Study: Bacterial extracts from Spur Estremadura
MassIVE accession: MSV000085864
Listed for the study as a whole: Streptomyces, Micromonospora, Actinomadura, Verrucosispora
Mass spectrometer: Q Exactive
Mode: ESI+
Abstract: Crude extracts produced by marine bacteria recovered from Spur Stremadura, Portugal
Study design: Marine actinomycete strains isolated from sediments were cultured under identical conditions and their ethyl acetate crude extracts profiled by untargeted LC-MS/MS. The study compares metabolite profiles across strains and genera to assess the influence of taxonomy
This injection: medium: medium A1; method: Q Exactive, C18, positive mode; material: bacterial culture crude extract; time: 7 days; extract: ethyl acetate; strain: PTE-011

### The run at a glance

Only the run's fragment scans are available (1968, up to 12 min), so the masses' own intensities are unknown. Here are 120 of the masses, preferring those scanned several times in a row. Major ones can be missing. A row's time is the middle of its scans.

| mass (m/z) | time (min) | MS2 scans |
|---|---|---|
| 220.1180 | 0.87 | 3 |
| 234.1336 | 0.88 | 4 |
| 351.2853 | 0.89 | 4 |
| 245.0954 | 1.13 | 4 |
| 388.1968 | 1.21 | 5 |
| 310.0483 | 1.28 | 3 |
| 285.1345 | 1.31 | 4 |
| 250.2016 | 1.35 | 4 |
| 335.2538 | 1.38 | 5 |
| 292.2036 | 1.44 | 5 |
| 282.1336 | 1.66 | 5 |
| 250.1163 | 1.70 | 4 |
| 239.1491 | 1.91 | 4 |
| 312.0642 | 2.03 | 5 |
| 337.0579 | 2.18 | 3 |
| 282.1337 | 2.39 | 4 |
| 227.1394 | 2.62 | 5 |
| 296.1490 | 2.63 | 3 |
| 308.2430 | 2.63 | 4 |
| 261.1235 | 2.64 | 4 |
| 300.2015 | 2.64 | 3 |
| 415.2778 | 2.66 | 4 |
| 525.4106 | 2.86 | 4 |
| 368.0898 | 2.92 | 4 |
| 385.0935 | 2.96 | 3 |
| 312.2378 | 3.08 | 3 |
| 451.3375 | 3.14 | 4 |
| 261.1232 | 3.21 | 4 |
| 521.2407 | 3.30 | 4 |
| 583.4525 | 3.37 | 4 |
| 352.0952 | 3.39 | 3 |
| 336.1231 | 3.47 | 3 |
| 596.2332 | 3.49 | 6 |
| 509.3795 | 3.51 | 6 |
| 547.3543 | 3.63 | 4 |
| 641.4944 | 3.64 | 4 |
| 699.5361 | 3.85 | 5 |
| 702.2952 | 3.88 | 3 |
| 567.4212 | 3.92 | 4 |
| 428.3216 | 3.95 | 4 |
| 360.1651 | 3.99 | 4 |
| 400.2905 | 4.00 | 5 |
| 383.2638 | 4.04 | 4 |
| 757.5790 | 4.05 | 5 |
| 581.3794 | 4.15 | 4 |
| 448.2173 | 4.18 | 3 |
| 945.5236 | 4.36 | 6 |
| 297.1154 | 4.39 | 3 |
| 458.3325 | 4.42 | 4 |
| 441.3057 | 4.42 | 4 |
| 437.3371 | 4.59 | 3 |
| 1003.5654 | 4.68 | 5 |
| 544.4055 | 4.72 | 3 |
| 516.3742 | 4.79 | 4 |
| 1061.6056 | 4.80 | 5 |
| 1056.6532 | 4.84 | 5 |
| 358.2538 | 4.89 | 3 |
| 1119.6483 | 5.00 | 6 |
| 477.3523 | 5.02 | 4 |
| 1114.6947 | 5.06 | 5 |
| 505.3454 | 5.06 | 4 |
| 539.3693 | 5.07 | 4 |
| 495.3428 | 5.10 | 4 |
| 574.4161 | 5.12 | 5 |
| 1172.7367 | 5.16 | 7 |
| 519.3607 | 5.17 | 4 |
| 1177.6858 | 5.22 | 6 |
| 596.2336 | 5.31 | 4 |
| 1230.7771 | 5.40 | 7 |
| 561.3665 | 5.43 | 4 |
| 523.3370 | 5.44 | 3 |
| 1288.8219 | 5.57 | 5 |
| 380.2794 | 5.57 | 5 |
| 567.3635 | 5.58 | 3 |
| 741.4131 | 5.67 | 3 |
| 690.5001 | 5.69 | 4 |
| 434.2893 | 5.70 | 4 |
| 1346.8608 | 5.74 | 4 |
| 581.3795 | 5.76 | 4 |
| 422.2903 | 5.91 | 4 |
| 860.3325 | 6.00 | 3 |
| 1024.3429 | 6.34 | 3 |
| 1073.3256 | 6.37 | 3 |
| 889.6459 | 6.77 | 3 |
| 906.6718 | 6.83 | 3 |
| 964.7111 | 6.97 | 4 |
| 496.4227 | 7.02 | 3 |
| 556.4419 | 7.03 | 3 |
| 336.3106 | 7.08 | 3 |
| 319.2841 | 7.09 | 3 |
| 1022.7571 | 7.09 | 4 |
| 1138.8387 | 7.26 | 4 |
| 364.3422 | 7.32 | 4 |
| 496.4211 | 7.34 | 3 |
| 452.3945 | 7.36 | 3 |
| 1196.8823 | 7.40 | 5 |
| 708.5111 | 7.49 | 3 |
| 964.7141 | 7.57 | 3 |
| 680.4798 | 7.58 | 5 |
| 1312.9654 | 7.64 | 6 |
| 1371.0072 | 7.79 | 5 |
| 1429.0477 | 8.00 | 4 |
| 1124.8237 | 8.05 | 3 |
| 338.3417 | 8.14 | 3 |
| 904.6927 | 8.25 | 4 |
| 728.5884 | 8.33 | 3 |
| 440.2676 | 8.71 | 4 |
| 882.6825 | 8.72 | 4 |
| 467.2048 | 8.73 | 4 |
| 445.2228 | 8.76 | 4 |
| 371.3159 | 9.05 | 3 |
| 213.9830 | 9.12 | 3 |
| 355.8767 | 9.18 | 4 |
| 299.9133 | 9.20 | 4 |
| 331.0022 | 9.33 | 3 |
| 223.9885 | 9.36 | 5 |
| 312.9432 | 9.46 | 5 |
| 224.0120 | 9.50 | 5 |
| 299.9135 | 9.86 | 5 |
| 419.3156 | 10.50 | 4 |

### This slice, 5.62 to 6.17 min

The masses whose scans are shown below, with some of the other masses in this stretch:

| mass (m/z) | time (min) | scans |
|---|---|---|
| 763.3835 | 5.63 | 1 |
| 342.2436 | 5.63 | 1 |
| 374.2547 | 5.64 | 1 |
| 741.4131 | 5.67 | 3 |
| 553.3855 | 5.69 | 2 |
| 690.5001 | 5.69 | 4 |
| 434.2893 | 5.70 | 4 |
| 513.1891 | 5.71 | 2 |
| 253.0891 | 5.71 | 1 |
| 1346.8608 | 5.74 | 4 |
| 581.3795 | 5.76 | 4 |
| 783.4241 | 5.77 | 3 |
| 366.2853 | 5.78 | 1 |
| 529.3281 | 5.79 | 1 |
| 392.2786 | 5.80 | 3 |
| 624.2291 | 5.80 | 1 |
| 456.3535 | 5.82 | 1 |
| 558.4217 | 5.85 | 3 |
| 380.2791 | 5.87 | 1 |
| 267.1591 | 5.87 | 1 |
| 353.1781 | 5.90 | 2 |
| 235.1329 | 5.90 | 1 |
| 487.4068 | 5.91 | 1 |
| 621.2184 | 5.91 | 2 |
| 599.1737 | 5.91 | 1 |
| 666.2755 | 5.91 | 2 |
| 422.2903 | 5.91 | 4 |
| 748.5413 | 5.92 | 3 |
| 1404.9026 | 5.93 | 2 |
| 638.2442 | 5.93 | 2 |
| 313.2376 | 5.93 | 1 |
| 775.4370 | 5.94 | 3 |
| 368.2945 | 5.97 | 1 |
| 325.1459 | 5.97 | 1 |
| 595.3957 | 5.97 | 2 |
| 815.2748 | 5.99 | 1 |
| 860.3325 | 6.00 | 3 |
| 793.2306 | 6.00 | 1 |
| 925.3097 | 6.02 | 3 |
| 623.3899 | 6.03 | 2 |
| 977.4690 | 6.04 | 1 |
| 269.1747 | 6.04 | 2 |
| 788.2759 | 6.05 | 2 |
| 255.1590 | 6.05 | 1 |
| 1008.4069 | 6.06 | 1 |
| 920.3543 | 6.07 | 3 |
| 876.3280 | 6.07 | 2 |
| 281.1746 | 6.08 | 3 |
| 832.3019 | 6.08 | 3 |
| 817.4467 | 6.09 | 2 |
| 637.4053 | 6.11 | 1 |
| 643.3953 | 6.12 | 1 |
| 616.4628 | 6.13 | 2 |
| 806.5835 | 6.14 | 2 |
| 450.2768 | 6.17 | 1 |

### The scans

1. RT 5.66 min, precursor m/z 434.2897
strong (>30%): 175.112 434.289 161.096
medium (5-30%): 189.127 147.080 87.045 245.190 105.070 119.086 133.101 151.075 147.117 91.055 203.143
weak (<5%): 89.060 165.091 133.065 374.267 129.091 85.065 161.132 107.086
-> Formula only (level 4): ion C25H40NO5+; adduct uncertain.
Peak formulas, by exact mass: 87.045 = C4H7O2+; 91.055 = C7H7+; 105.070 = C8H9+; 119.086 = C9H11+; 129.091 = C7H13O2+; 133.065 = C9H9O+; 133.101 = C10H13+; 147.080 = C10H11O+; 147.117 = C11H15+; 151.075 = C9H11O2+; 161.096 = C11H13O+; 165.091 = C10H13O2+; 175.112 = C12H15O+; 189.127 = C13H17O+; 203.143 = C14H19O+; 245.190 = C17H25O+; 434.289 = C25H40NO5+ precursor

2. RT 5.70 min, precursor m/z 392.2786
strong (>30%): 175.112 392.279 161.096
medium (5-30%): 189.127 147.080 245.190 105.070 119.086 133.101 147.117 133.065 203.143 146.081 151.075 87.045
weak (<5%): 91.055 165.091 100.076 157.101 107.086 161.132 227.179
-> Formula only (level 4): ion C23H38NO4+; adduct uncertain.
Peak formulas, by exact mass: 87.045 = C4H7O2+; 91.055 = C7H7+; 100.076 = C5H10NO+; 105.070 = C8H9+; 119.086 = C9H11+; 133.065 = C9H9O+; 133.101 = C10H13+; 146.081 = C6H12NO3+; 147.080 = C10H11O+; 147.117 = C11H15+; 151.075 = C9H11O2+; 161.096 = C11H13O+; 165.091 = C10H13O2+; 175.112 = C12H15O+; 189.127 = C13H17O+; 203.143 = C14H19O+; 245.190 = C17H25O+; 392.279 = C23H38NO4+ precursor

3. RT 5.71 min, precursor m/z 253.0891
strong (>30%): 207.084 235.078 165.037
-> Likely formula C13H16O3S ([M+H]+, ion C13H17O3S+).
Peak formulas, by exact mass: 165.037 = C9H9OS+; 207.084 = C12H15OS+; 235.078 = C13H15O2S+
Possible structures for C13H16O3S [M+H]+ (probability): 0.34 5-(4-ethylsulfanylphenyl)-5-oxopentanoic acid, CCSc1ccc(C(=O)CCCC(=O)O)cc1; 0.04 3,3,5,5-tetramethyl-6-thiophen-2-yloxane-2,4-dione, CC1(C)C(=O)OC(c2cccs2)C(C)(C)C1=O; 0.62 something else

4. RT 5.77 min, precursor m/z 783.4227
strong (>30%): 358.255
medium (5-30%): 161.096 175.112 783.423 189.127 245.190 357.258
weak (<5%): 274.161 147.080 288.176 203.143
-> Tentative composition C44H60N2NaO9+. Another ion of the same compound would help confirm this.
Peak formulas, by exact mass: 161.096 = C11H13O+; 175.112 = C12H15O+; 189.127 = C13H17O+; 245.190 = C17H25O+; 274.161 = C20H20N+; 357.258 = C27H33+; 358.255 = C26H32N+; 783.423 = C44H60N2NaO9+ precursor

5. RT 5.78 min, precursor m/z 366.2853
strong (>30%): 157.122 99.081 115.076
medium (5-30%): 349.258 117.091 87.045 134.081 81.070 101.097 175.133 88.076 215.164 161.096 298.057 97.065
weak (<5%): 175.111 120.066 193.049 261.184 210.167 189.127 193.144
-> Composition C18H40NO6+; not identified further.
Peak formulas, by exact mass: 81.070 = C6H9+; 87.045 = C4H7O2+; 97.065 = C6H9O+; 99.081 = C6H11O+; 101.097 = C6H13O+; 115.076 = C6H11O2+; 117.091 = C6H13O2+; 157.122 = C9H17O2+; 161.096 = C11H13O+; 175.133 = C9H19O3+; 349.258 = C18H37O6+

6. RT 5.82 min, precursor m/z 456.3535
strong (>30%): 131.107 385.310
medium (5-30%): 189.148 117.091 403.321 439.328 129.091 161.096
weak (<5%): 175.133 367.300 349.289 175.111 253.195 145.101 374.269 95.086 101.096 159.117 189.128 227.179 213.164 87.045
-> Likely formula C22H46O8 ([M+NH4]+, ion C22H50NO8+). Class: Organooxygen compounds.
Peak formulas, by exact mass: 117.091 = C6H13O2+; 129.091 = C7H13O2+; 131.107 = C7H15O2+; 161.096 = C11H13O+; 175.133 = C9H19O3+; 189.148 = C10H21O3+; 439.328 = C22H47O8+

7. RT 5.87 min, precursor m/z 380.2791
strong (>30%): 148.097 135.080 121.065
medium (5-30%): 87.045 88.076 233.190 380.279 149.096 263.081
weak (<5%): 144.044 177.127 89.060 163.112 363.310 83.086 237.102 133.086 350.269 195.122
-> Composition C22H38NO4+; not identified further.
Peak formulas, by exact mass: 87.045 = C4H7O2+; 88.076 = C4H10NO+; 121.065 = C8H9O+; 135.080 = C9H11O+; 148.097 = C6H14NO3+; 149.096 = C10H13O+; 233.190 = C16H25O+; 380.279 = C22H38NO4+ precursor

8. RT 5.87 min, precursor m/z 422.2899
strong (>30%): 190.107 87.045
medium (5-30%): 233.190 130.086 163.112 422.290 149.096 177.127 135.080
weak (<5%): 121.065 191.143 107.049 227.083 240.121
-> Tentative composition C24H40NO5+.
Peak formulas, by exact mass: 87.045 = C4H7O2+; 130.086 = C6H12NO2+; 135.080 = C9H11O+; 149.096 = C10H13O+; 163.112 = C11H15O+; 177.127 = C12H17O+; 190.107 = C8H16NO4+; 233.190 = C16H25O+; 422.290 = C24H40NO5+ precursor

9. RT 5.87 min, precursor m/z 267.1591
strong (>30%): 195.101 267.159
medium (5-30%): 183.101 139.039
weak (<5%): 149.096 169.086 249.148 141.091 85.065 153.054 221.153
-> Composition C15H23O4+; not identified further.
Peak formulas, by exact mass: 139.039 = C7H7O3+; 183.101 = C10H15O3+; 195.101 = C11H15O3+; 267.159 = C15H23O4+ precursor

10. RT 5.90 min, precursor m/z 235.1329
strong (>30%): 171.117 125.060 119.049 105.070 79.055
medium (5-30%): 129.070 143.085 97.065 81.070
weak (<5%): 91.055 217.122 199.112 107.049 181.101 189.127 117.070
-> Composition C14H19O3+; not identified further.
Peak formulas, by exact mass: 79.055 = C6H7+; 81.070 = C6H9+; 97.065 = C6H9O+; 105.070 = C8H9+; 119.049 = C8H7O+; 125.060 = C7H9O2+; 129.070 = C10H9+; 143.085 = C11H11+; 171.117 = C13H15+

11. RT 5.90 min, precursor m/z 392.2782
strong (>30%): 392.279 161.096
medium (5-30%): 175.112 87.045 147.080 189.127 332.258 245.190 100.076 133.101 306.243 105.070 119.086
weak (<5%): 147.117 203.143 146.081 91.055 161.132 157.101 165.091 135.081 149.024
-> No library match. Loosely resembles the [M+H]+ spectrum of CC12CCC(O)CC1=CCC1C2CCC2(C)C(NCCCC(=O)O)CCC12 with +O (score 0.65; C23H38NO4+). Ranked ion formulas (unconfirmed): C23H38NO4+, score 0.51. Assuming C23H38NO4+: fragments: 332.258 C21H34NO2+, 306.243 C19H32NO2+, 245.190 C17H25O+, 203.143 C14H19O+, 189.127 C13H17O+, 175.112 C12H15O+, 165.091 C10H13O2+, 161.132 C12H17+, 161.096 C11H13O+, 157.101 C12H13+, 149.024 C8H5O3+, 147.117 C11H15+, 147.080 C10H11O+, 146.081 C6H12NO3+, 135.081 C9H11O+, 133.101 C10H13+, 119.086 C9H11+, 105.070 C8H9+, 100.076 C5H10NO+, 91.055 C7H7+, 87.045 C4H7O2+. Precursor loses C2H4O2 to 332.258.

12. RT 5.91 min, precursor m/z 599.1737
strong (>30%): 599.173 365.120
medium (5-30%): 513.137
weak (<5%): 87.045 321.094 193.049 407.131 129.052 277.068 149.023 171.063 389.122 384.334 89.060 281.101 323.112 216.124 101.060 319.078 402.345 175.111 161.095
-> Likely formula C28H32O13 ([M+Na]+, ion C28H32NaO13+). Class: Carboxylic acids and derivatives.
Peak formulas, by exact mass: 87.045 = C4H7O2+; 129.052 = C4H10NaO3+; 149.023 = C8H5O3+; 171.063 = C6H12NaO4+; 193.049 = C10H9O4+; 277.068 = C12H14NaO6+; 321.094 = C14H18NaO7+; 365.120 = C16H22NaO8+; 407.131 = C18H24NaO9+; 513.137 = C24H26NaO11+; 599.173 = C28H32NaO13+ precursor
Possible structures for C28H32O13 [M+Na]+ (probability): 0.14 CC(=O)OCCOC(=O)c1ccccc1C(=O)OCCOCCOC(=O)c1ccccc1C(=O)OCCOCCO (in silico); 0.86 something else

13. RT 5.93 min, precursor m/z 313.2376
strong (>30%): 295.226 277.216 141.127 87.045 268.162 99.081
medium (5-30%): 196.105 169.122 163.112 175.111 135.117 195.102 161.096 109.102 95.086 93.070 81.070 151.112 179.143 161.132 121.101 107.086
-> Composition C18H33O4+; not identified further.
Peak formulas, by exact mass: 81.070 = C6H9+; 87.045 = C4H7O2+; 93.070 = C7H9+; 95.086 = C7H11+; 99.081 = C6H11O+; 107.086 = C8H11+; 109.102 = C8H13+; 121.101 = C9H13+; 135.117 = C10H15+; 141.127 = C9H17O+; 151.112 = C10H15O+; 161.096 = C11H13O+; 161.132 = C12H17+; 163.112 = C11H15O+; 169.122 = C10H17O2+; 179.143 = C12H19O+; 277.216 = C18H29O2+

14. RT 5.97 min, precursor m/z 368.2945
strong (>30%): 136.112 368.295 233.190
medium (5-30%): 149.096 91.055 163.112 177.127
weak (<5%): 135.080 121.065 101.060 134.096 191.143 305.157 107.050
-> Likely formula C25H37NO ([M+H]+, ion C25H38NO+).
Peak formulas, by exact mass: 91.055 = C7H7+; 135.080 = C9H11O+; 136.112 = C9H14N+; 149.096 = C10H13O+; 163.112 = C11H15O+; 177.127 = C12H17O+; 233.190 = C16H25O+; 368.295 = C25H38NO+ precursor

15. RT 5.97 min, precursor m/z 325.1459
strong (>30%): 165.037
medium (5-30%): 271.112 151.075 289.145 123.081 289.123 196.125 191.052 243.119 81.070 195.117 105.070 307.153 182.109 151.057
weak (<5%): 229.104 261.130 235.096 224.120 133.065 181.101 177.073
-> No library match. No formula scored well. By mass alone: 123.081 C8H11O+, 105.070 C8H9+, 81.070 C6H9+.

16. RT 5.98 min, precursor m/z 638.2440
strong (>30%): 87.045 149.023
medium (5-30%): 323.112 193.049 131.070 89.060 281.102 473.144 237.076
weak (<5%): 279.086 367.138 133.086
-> Likely formula C30H36O14 ([M+NH4]+, ion C30H40NO14+).
Peak formulas, by exact mass: 87.045 = C4H7O2+; 89.060 = C4H9O2+; 131.070 = C6H11O3+; 149.023 = C8H5O3+; 193.049 = C10H9O4+; 237.076 = C12H13O5+; 279.086 = C14H15O6+; 281.102 = C14H17O6+; 323.112 = C16H19O7+; 473.144 = C24H25O10+
Possible structures for C30H36O14 [M+NH4]+ (probability): 0.15 CC(=O)OCCOCCOC(=O)c1ccccc1C(=O)OCCOCCOC(=O)c1ccccc1C(=O)OCCOCCO (in silico); 0.85 something else

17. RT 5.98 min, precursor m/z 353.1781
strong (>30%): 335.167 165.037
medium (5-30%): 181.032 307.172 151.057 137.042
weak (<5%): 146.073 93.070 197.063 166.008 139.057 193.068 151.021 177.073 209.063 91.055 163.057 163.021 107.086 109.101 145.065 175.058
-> Tentative composition C19H29O4S+.
Peak formulas, by exact mass: 137.042 = C8H9S+; 151.057 = C9H11S+; 165.037 = C9H9OS+; 181.032 = C9H9O2S+; 307.172 = C18H27O2S+; 335.167 = C19H27O3S+

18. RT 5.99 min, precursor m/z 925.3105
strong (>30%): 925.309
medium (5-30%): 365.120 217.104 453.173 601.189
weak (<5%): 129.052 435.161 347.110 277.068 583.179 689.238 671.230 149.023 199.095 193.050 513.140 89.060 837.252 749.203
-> Likely formula C44H54O20 ([M+Na]+, ion C44H54NaO20+). Class: Benzene and substituted derivatives.
Peak formulas, by exact mass: 89.060 = C4H9O2+; 129.052 = C4H10NaO3+; 149.023 = C8H5O3+; 193.050 = C10H9O4+; 199.095 = C8H16NaO4+; 217.104 = C8H18NaO5+; 277.068 = C12H14NaO6+; 347.110 = C16H20NaO7+; 365.120 = C16H22NaO8+; 435.161 = C29H23O4+; 453.173 = C20H30NaO10+; 583.179 = C28H32NaO12+; 601.189 = C28H34NaO13+; 671.230 = C32H40NaO14+; 689.238 = C41H37O10+; 925.309 = C44H54NaO20+ precursor
Possible structures for C44H54O20 [M+Na]+ (probability): 0.22 O=C(OCCOCCO)c1ccccc1C(=O)OCCOCCOC(=O)c1ccccc1C(=O)OCCOCCOC(=O)c1ccccc1C(=O)OCCOCCOCCOCCO (in silico); 0.78 something else

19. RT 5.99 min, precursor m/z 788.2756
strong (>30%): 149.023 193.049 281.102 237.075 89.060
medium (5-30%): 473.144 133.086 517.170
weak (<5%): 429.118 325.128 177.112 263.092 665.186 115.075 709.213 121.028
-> Likely formula C38H42O17 ([M+NH4]+, ion C38H46NO17+).
Peak formulas, by exact mass: 89.060 = C4H9O2+; 133.086 = C6H13O3+; 149.023 = C8H5O3+; 193.049 = C10H9O4+; 237.075 = C12H13O5+; 281.102 = C14H17O6+; 429.118 = C22H21O9+; 473.144 = C24H25O10+; 517.170 = C26H29O11+

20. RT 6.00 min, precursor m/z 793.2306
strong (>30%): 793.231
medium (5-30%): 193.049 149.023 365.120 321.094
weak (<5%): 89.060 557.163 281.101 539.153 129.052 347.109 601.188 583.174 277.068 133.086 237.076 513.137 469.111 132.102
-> Elutes with scan 19, and together they fit one molecule, C38H42O17, as [M+NH4]+ there and [M+Na]+ here. So this ion is probably C38H42NaO17+.
Peak formulas, by exact mass: 89.060 = C4H9O2+; 129.052 = C4H10NaO3+; 133.086 = C6H13O3+; 149.023 = C8H5O3+; 193.049 = C10H9O4+; 237.076 = C12H13O5+; 277.068 = C12H14NaO6+; 321.094 = C14H18NaO7+; 365.120 = C16H22NaO8+; 539.153 = C26H28NaO11+; 557.163 = C26H30NaO12+; 601.188 = C37H29O8+; 793.231 = C38H42NaO17+ precursor

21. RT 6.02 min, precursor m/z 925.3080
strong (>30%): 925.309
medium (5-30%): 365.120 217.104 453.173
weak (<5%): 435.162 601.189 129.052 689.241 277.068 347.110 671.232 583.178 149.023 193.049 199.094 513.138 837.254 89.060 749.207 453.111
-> Likely formula C44H54O20 ([M+Na]+, ion C44H54NaO20+).
Peak formulas, by exact mass: 89.060 = C4H9O2+; 129.052 = C4H10NaO3+; 149.023 = C8H5O3+; 193.049 = C10H9O4+; 199.094 = C8H16NaO4+; 217.104 = C8H18NaO5+; 277.068 = C12H14NaO6+; 347.110 = C16H20NaO7+; 365.120 = C16H22NaO8+; 435.162 = C20H28NaO9+; 453.173 = C20H30NaO10+; 513.138 = C24H26NaO11+; 583.178 = C28H32NaO12+; 601.189 = C28H34NaO13+; 671.232 = C32H40NaO14+; 925.309 = C44H54NaO20+ precursor
Possible structures for C44H54O20 [M+Na]+ (probability): 0.22 O=C(OCCOCCO)c1ccccc1C(=O)OCCOCCOC(=O)c1ccccc1C(=O)OCCOCCOC(=O)c1ccccc1C(=O)OCCOCCOCCOCCO (in silico); 0.78 something else

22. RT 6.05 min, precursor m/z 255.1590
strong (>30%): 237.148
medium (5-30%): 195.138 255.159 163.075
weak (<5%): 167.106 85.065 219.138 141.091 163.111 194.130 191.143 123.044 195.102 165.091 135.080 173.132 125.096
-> Likely formula C14H22O4 ([M+H]+, ion C14H23O4+).
Peak formulas, by exact mass: 85.065 = C5H9O+; 167.106 = C10H15O2+; 195.138 = C12H19O2+; 219.138 = C14H19O2+; 237.148 = C14H21O3+; 255.159 = C14H23O4+ precursor

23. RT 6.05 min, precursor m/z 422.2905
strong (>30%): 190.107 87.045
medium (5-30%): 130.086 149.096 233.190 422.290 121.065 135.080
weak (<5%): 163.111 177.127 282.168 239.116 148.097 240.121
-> Tentative composition C24H40NO5+.
Peak formulas, by exact mass: 87.045 = C4H7O2+; 121.065 = C8H9O+; 130.086 = C6H12NO2+; 135.080 = C9H11O+; 149.096 = C10H13O+; 163.111 = C11H15O+; 190.107 = C8H16NO4+; 233.190 = C16H25O+; 422.290 = C24H40NO5+ precursor

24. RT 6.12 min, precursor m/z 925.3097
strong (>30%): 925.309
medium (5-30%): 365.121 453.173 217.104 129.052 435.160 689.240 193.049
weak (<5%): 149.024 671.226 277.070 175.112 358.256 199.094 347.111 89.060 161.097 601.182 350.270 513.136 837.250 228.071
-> Likely formula C44H54O20 ([M+Na]+, ion C44H54NaO20+). Class: Benzene and substituted derivatives.
Peak formulas, by exact mass: 89.060 = C4H9O2+; 129.052 = C4H10NaO3+; 149.024 = C8H5O3+; 161.097 = C11H13O+; 175.112 = C12H15O+; 193.049 = C10H9O4+; 199.094 = C8H16NaO4+; 217.104 = C8H18NaO5+; 277.070 = C12H14NaO6+; 347.111 = C16H20NaO7+; 365.121 = C16H22NaO8+; 453.173 = C20H30NaO10+; 513.136 = C24H26NaO11+; 689.240 = C41H37O10+; 925.309 = C44H54NaO20+ precursor
Possible structures for C44H54O20 [M+Na]+ (probability): 0.22 O=C(OCCOCCO)c1ccccc1C(=O)OCCOCCOC(=O)c1ccccc1C(=O)OCCOCCOC(=O)c1ccccc1C(=O)OCCOCCOCCOCCO (in silico); 0.78 something else

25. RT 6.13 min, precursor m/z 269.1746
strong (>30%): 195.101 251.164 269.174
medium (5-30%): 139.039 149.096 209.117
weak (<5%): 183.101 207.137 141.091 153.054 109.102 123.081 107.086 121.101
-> Likely formula C15H24O4 ([M+H]+, ion C15H25O4+).
Peak formulas, by exact mass: 139.039 = C7H7O3+; 149.096 = C10H13O+; 195.101 = C11H15O3+; 209.117 = C12H17O3+; 251.164 = C15H23O3+; 269.174 = C15H25O4+ precursor

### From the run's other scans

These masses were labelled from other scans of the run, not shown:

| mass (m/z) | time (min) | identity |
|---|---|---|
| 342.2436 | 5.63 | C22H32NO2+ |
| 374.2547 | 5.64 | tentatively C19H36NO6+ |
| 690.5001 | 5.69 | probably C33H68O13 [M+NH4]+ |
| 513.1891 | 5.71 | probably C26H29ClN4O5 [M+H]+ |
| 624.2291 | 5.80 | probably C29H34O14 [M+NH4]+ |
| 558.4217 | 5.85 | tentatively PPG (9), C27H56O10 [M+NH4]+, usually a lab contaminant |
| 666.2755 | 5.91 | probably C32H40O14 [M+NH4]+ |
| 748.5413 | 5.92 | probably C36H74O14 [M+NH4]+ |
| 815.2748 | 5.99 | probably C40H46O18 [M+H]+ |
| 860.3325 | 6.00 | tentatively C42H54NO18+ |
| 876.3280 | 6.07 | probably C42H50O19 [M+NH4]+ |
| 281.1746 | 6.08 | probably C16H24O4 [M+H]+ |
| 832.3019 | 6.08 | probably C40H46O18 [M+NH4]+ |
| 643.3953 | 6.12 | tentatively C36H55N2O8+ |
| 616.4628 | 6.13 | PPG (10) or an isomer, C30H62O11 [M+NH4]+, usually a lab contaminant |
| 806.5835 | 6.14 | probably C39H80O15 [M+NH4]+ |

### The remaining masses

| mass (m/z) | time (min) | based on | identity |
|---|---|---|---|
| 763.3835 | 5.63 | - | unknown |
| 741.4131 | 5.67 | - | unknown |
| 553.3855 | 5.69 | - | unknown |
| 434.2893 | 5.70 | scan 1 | C25H40NO5+ |
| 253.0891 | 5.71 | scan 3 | probably C13H16O3S [M+H]+ |
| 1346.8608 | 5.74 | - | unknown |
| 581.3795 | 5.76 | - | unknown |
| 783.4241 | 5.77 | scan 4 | tentatively C44H60N2NaO9+ |
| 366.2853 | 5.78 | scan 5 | C18H40NO6+ |
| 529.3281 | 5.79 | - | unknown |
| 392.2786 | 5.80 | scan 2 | C23H38NO4+ |
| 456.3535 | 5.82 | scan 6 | probably C22H46O8 [M+NH4]+ |
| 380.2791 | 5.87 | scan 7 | C22H38NO4+ |
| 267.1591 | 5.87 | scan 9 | C15H23O4+ |
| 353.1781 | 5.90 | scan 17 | tentatively C19H29O4S+ |
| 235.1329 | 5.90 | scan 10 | C14H19O3+ |
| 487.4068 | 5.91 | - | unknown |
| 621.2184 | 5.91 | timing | probably [M+H]+ of the molecule that gives 638.2442 (C30H36O14) |
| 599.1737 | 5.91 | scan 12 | probably C28H32O13 [M+Na]+ |
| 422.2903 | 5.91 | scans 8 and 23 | tentatively C24H40NO5+ |
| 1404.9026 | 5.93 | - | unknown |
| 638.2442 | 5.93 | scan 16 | probably C30H36O14 [M+NH4]+ |
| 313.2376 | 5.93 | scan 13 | C18H33O4+ |
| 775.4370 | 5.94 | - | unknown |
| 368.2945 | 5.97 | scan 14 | probably C25H37NO [M+H]+ |
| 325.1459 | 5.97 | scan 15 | unknown |
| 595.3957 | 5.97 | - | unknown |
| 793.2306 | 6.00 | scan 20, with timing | probably [M+Na]+ of the molecule that gives 788.2759 (C38H42O17) |
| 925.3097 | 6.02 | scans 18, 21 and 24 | probably C44H54O20 [M+Na]+ |
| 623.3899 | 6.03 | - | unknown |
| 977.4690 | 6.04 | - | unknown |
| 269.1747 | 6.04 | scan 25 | probably C15H24O4 [M+H]+ |
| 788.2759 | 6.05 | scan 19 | probably C38H42O17 [M+NH4]+ |
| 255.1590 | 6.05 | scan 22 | probably C14H22O4 [M+H]+ |
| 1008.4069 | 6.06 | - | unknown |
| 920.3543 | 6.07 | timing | probably [M+NH4]+ of the molecule that gives 925.3097 (C44H54O20) |
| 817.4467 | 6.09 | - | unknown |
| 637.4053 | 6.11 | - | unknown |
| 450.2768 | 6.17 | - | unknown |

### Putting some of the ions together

- At 5.93 min, 2 masses probably come from one molecule, C30H36O14: 638.2442 [M+NH4]+ and 621.2184 [M+H]+.
- At 6.02 min, 2 masses probably come from one molecule, C44H54O20: 925.3097 [M+Na]+ and 920.3543 [M+NH4]+.
- At 6.05 min, 2 masses probably come from one molecule, C38H42O17: 788.2759 [M+NH4]+ and 793.2306 [M+Na]+.